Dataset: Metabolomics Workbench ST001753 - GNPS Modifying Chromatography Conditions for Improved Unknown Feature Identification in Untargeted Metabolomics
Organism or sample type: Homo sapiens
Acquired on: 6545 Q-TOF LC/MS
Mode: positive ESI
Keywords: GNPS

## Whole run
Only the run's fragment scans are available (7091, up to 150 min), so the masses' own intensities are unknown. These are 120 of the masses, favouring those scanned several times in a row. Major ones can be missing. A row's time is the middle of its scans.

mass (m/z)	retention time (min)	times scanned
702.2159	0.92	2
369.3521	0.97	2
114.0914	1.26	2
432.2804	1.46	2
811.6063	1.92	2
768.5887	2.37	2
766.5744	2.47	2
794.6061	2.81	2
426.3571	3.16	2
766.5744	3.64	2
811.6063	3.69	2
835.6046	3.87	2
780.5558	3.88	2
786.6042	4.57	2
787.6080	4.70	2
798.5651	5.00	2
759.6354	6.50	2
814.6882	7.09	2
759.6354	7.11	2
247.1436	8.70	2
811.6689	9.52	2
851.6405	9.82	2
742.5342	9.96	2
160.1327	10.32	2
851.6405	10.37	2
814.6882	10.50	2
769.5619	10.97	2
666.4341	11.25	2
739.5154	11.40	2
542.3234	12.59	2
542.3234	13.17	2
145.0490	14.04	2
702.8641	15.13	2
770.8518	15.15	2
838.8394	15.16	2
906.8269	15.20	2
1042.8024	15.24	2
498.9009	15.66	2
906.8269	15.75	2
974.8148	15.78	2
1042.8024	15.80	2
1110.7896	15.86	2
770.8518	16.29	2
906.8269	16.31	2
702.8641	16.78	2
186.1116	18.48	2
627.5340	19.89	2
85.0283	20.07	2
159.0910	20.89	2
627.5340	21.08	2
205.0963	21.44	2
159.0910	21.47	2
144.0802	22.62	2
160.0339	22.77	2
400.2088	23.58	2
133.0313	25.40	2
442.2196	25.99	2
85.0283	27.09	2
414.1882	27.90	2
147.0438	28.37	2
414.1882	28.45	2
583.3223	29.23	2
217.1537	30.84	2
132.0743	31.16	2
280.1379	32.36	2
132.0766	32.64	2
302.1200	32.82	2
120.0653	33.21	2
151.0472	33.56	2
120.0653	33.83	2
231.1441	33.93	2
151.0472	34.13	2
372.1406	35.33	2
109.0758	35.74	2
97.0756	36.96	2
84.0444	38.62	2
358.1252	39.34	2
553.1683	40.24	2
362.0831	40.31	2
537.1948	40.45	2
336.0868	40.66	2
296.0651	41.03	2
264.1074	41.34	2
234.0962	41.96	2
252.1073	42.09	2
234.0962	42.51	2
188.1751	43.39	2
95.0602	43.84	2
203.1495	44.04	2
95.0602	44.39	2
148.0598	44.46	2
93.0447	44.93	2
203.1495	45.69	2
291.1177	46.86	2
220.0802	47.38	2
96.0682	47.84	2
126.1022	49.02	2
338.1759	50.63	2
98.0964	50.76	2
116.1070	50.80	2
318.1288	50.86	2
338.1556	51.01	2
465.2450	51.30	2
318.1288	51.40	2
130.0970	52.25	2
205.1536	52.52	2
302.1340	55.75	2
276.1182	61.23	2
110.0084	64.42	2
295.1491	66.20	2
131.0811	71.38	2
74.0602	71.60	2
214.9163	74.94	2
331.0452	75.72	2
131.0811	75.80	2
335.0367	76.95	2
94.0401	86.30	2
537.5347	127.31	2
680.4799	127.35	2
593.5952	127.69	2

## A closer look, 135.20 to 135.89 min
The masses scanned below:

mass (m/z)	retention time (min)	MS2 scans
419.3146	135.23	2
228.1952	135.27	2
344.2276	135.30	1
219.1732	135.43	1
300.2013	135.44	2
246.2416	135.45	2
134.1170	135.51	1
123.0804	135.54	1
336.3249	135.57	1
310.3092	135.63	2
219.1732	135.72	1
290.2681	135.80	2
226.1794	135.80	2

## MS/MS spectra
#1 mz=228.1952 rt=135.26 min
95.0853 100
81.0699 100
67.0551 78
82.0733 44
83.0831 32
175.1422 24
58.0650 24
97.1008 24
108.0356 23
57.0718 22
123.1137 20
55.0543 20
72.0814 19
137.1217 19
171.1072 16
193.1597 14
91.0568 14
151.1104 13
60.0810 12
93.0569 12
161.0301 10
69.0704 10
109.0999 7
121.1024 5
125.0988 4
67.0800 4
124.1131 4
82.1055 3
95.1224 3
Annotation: Likely formula C13H25NO2 ([M+H]+, ion C13H26NO2+).
Assigned peaks:
  55.0543 C4H7+ (loss of C9H19NO2)
  58.0650 C3H8N+ (loss of C10H18O2)
  60.0810 C3H10N+ (loss of C10H16O2)
  67.0551 C5H7+ (loss of C8H19NO2)
  69.0704 C5H9+ (loss of C8H17NO2)
  72.0814 C4H10N+ (loss of C9H16O2)
  81.0699 C6H9+ (loss of C7H17NO2)
  93.0569 C6H7N+•
  95.0853 C7H11+ (loss of C6H15NO2)
  97.1008 C7H13+ (loss of C6H13NO2)
  109.0999 C8H13+ (loss of C5H13NO2)
  193.1597 C13H21O+ (loss of H2O + NH3)

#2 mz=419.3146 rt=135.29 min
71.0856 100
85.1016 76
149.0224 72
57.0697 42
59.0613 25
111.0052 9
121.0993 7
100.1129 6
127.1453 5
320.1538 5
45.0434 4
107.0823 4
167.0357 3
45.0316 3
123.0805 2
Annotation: By mass alone: 100.1129 C6H14N+, 85.1016 C6H13+, 71.0856 C5H11+, 59.0613 C2H7N2+, 57.0697 C4H9+. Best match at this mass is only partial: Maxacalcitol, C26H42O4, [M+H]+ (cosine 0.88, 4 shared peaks).

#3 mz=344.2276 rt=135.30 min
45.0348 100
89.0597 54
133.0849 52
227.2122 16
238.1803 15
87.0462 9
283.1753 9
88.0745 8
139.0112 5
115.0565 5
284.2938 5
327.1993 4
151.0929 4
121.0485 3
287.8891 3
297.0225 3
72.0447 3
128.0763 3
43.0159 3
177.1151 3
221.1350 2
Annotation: Composition C14H34NO8+; not identified further. This scan alone may not settle the call.

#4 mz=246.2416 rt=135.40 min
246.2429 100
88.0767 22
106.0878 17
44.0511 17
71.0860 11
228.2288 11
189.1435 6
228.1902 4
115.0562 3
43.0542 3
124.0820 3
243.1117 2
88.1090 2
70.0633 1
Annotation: Composition C14H32NO2+; not identified further.

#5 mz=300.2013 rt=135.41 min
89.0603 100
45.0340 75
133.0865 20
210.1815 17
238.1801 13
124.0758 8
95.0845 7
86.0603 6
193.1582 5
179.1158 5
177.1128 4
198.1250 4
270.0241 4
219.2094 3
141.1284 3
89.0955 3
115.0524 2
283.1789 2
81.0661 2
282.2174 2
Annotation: [M+NH4]+ of C12H26O7, probably Hexaethylene glycol, OCCOCCOCCOCCOCCOCCO.
Assigned peaks:
  45.0340 C2H5O+
  89.0603 C4H9O2+ from *CCOCCO
  95.0845 C7H11+
  133.0865 C6H13O3+ from *CCOCCOCCO
Chance of each structure for C12H26O7 [M+NH4]+:
  Hexaethylene glycol, OCCOCCOCCOCCOCCOCCO, p=88%
  something else, p=12%

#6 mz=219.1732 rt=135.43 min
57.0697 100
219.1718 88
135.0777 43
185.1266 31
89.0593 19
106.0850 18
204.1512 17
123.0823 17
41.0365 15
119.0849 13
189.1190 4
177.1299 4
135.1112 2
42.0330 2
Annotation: By mass alone: 57.0697 C4H9+.

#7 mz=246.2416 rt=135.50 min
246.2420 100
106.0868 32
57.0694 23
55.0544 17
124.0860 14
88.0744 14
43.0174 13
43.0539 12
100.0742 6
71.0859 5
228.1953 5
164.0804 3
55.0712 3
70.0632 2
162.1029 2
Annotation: Composition C14H32NO2+; not identified further. Likely class: Fatty Acyls.
Assigned peaks:
  43.0174 C2H3O+
  43.0539 C3H7+
  55.0544 C4H7+
  57.0694 C4H9+ (loss of C10H23NO2)
  71.0859 C5H11+ (loss of C9H21NO2)
  88.0744 C4H10NO+ (loss of C10H22O)
  106.0868 C4H12NO2+ (loss of C10H20)
  246.2420 precursor

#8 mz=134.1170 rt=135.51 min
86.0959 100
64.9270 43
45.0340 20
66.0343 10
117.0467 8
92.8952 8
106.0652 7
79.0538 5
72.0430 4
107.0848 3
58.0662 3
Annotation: Ion formula probably C6H16NO2+. This spectrum alone may not be enough to confirm it.
Assigned peaks:
  45.0340 C2H5O+ (loss of C4H11NO)
  86.0959 C5H12N+ (loss of CH4O2)

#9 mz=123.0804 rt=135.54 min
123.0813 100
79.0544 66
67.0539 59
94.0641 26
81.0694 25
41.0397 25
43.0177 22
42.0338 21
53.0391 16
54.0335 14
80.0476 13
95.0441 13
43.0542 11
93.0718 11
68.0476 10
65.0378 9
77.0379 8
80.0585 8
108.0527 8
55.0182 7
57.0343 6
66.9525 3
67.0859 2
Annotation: Likely formula C8H10O ([M+H]+, ion C8H11O+).
Assigned peaks:
  41.0397 C3H5+ (loss of C5H6O)
  43.0177 C2H3O+ (loss of C6H8)
  43.0542 C3H7+ (loss of C5H4O)
  53.0391 C4H5+ (loss of C4H6O)
  55.0182 C3H3O+ (loss of C5H8)
  57.0343 C3H5O+ (loss of C5H6)
  65.0378 C5H5+ (loss of C3H6O)
  67.0539 C5H7+ (loss of C3H4O)
  77.0379 C6H5+ (loss of C2H6O)
  79.0544 C6H7+ (loss of C2H4O)
  81.0694 C6H9+ (loss of C2H2O)
  123.0813 precursor
Chance of each structure for C8H10O [M+H]+:
  2-cyclopent-2-en-1-ylprop-2-enal, C=C(C=O)C1C=CCC1, p=5%
  3-cyclopent-3-en-1-ylprop-2-enal, O=CC=CC1CC=CC1, p=5%
  something else, p=90%

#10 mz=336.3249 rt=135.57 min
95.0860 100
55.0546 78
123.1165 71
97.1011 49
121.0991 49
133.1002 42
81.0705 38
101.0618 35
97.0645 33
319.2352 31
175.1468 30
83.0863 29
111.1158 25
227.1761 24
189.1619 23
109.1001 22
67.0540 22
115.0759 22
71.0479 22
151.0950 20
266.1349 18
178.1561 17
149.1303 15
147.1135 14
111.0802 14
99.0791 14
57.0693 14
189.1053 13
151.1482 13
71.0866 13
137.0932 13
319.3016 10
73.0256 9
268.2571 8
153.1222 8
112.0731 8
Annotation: Ion formula probably C22H42NO+.
Assigned peaks:
  55.0546 C4H7+
  57.0693 C4H9+
  67.0540 C5H7+
  71.0479 C4H7O+
  71.0866 C5H11+
  81.0705 C6H9+
  83.0863 C6H11+
  95.0860 C7H11+
  97.0645 C6H9O+
  97.1011 C7H13+
  109.1001 C8H13+
  111.0802 C7H11O+
  111.1158 C8H15+
  123.1165 C9H15+
  133.1002 C10H13+
  151.1482 C11H19+ (loss of C11H23NO)
  175.1468 C13H19+
  319.3016 C22H39O+ (loss of NH3)

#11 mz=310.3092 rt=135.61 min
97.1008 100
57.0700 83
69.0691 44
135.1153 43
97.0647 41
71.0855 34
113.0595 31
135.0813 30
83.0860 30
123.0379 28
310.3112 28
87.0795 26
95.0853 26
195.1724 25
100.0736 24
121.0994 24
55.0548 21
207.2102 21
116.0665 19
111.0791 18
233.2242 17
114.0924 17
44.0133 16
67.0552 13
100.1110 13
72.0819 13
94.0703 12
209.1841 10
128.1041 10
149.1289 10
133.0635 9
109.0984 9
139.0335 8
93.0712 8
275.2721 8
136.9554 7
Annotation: A weak lead: FA 20:1 amide, C20H39NO, [M+H]+.
Assigned peaks:
  44.0133 CH2NO+
  55.0548 C4H7+
  57.0700 C4H9+
  67.0552 C5H7+
  69.0691 C5H9+
  71.0855 C5H11+
  72.0819 C4H10N+
  83.0860 C6H11+
  87.0795 C5H11O+
  95.0853 C7H11+
  97.0647 C6H9O+
  97.1008 C7H13+
  100.1110 C6H14N+
  114.0924 C6H12NO+ (loss of C14H28)
  207.2102 C15H27+ (loss of C5H13NO)
  275.2721 C20H35+ (loss of H2O + NH3)
  310.3112 precursor

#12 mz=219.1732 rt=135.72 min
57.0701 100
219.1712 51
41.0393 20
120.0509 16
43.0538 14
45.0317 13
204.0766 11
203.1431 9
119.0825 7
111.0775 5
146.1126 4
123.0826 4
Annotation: Candidate ion formulas, none certain: C15H23O+ 0.58. If C15H23O+: fragment formulas: 203.1431 C14H19O+, 57.0701 C4H9+, 43.0538 C3H7+, 41.0393 C3H5+.

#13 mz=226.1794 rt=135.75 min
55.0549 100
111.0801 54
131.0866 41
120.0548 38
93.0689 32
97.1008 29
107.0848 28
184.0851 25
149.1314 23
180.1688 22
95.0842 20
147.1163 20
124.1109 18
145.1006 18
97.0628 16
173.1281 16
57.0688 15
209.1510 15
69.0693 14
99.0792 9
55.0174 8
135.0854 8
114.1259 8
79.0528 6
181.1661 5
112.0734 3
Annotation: Likely formula C13H23NO2 ([M+H]+, ion C13H24NO2+).
Assigned peaks:
  55.0174 C3H3O+ (loss of C10H21NO)
  55.0549 C4H7+ (loss of C9H17NO2)
  57.0688 C4H9+ (loss of C9H15NO2)
  69.0693 C5H9+ (loss of C8H15NO2)
  93.0689 C7H9+ (loss of C6H15NO2)
  95.0842 C7H11+ (loss of C6H13NO2)
  97.1008 C7H13+ (loss of C6H11NO2)
  99.0792 C6H11O+ (loss of C7H13NO)
  107.0848 C8H11+ (loss of C5H13NO2)
  111.0801 C7H11O+ (loss of C6H13NO)
  124.1109 C8H14N+ (loss of C5H10O2)
  131.0866 C10H11+
  145.1006 C11H13+
  147.1163 C11H15+
  149.1314 C11H17+ (loss of C2H7NO2)
Chance of each structure for C13H23NO2 [M+H]+:
  azacyclotetradecane-2,7-dione, O=C1CCCCCCCNC(=O)CCCC1, p=7%
  12-cyanododecanoic acid, N#CCCCCCCCCCCCC(=O)O, p=4%
  something else, p=89%

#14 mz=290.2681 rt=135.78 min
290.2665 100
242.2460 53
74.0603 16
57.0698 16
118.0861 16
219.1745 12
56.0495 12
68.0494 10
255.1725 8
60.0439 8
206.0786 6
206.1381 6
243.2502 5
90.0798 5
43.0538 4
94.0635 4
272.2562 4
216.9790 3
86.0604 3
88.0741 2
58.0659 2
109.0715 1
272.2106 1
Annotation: Likely formula C16H35NO3 ([M+H]+, ion C16H36NO3+).
Assigned peaks:
  43.0538 C3H7+
  56.0495 C3H6N+
  57.0698 C4H9+
  60.0439 C2H6NO+
  68.0494 C4H6N+
  74.0603 C3H8NO+
  86.0604 C4H8NO+
  118.0861 C5H12NO2+ (loss of C11H24O)
  242.2460 C15H32NO+ (loss of CH4O2)
  272.2562 C16H34NO2+ (loss of H2O)
  290.2665 precursor

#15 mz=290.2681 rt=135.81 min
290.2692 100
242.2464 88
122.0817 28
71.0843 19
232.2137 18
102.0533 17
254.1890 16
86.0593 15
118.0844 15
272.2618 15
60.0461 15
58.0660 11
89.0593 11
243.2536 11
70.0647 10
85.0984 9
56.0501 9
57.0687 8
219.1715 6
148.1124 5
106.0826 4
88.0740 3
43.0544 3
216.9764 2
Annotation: Likely formula C16H35NO3 ([M+H]+, ion C16H36NO3+).
Assigned peaks:
  56.0501 C3H6N+
  57.0687 C4H9+
  58.0660 C3H8N+
  70.0647 C4H8N+
  71.0843 C5H11+
  86.0593 C4H8NO+
  122.0817 C4H12NO3+ (loss of C12H24)
  242.2464 C15H32NO+ (loss of CH4O2)
  290.2692 precursor

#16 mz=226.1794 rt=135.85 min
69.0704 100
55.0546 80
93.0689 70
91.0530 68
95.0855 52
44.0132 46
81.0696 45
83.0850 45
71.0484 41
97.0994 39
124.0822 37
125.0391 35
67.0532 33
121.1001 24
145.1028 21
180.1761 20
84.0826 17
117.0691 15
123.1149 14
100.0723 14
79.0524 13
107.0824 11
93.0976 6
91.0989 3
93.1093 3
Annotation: Likely formula C13H23NO2 ([M+H]+, ion C13H24NO2+).
Assigned peaks:
  44.0132 CH2NO+ (loss of C12H22O)
  55.0546 C4H7+ (loss of C9H17NO2)
  67.0532 C5H7+ (loss of C8H17NO2)
  69.0704 C5H9+ (loss of C8H15NO2)
  71.0484 C4H7O+ (loss of C9H17NO)
  81.0696 C6H9+ (loss of C7H15NO2)
  83.0850 C6H11+ (loss of C7H13NO2)
  91.0530 C7H7+
  93.0689 C7H9+ (loss of C6H15NO2)
  95.0855 C7H11+ (loss of C6H13NO2)
  117.0691 C9H9+
  121.1001 C9H13+ (loss of C4H11NO2)

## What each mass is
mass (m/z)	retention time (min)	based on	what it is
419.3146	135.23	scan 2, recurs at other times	unknown (perhaps background, or a peak's tail)
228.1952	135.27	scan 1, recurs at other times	probably C13H25NO2 [M+H]+ (perhaps background, or a peak's tail)
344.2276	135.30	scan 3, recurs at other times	probably C14H34NO8+ (perhaps background, or a peak's tail)
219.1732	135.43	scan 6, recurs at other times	unknown (perhaps background, or a peak's tail)
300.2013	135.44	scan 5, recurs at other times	likely Hexaethylene glycol, C12H26O7 [M+NH4]+, usually a lab contaminant (perhaps background, or a peak's tail)
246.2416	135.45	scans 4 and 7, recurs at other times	probably C14H32NO2+ (perhaps background, or a peak's tail)
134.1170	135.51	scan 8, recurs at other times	tentatively C6H16NO2+ (perhaps background, or a peak's tail)
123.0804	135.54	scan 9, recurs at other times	probably C8H10O [M+H]+ (perhaps background, or a peak's tail)
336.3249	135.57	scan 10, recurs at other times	tentatively C22H42NO+ (perhaps background, or a peak's tail)
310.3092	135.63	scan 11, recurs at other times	tentatively FA 20:1 amide, C20H39NO [M+H]+ (perhaps background, or a peak's tail)
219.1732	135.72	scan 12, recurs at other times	unknown (perhaps background, or a peak's tail)
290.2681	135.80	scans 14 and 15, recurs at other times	probably C16H35NO3 [M+H]+ (perhaps background, or a peak's tail)
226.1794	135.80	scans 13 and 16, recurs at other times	probably C13H23NO2 [M+H]+ (perhaps background, or a peak's tail)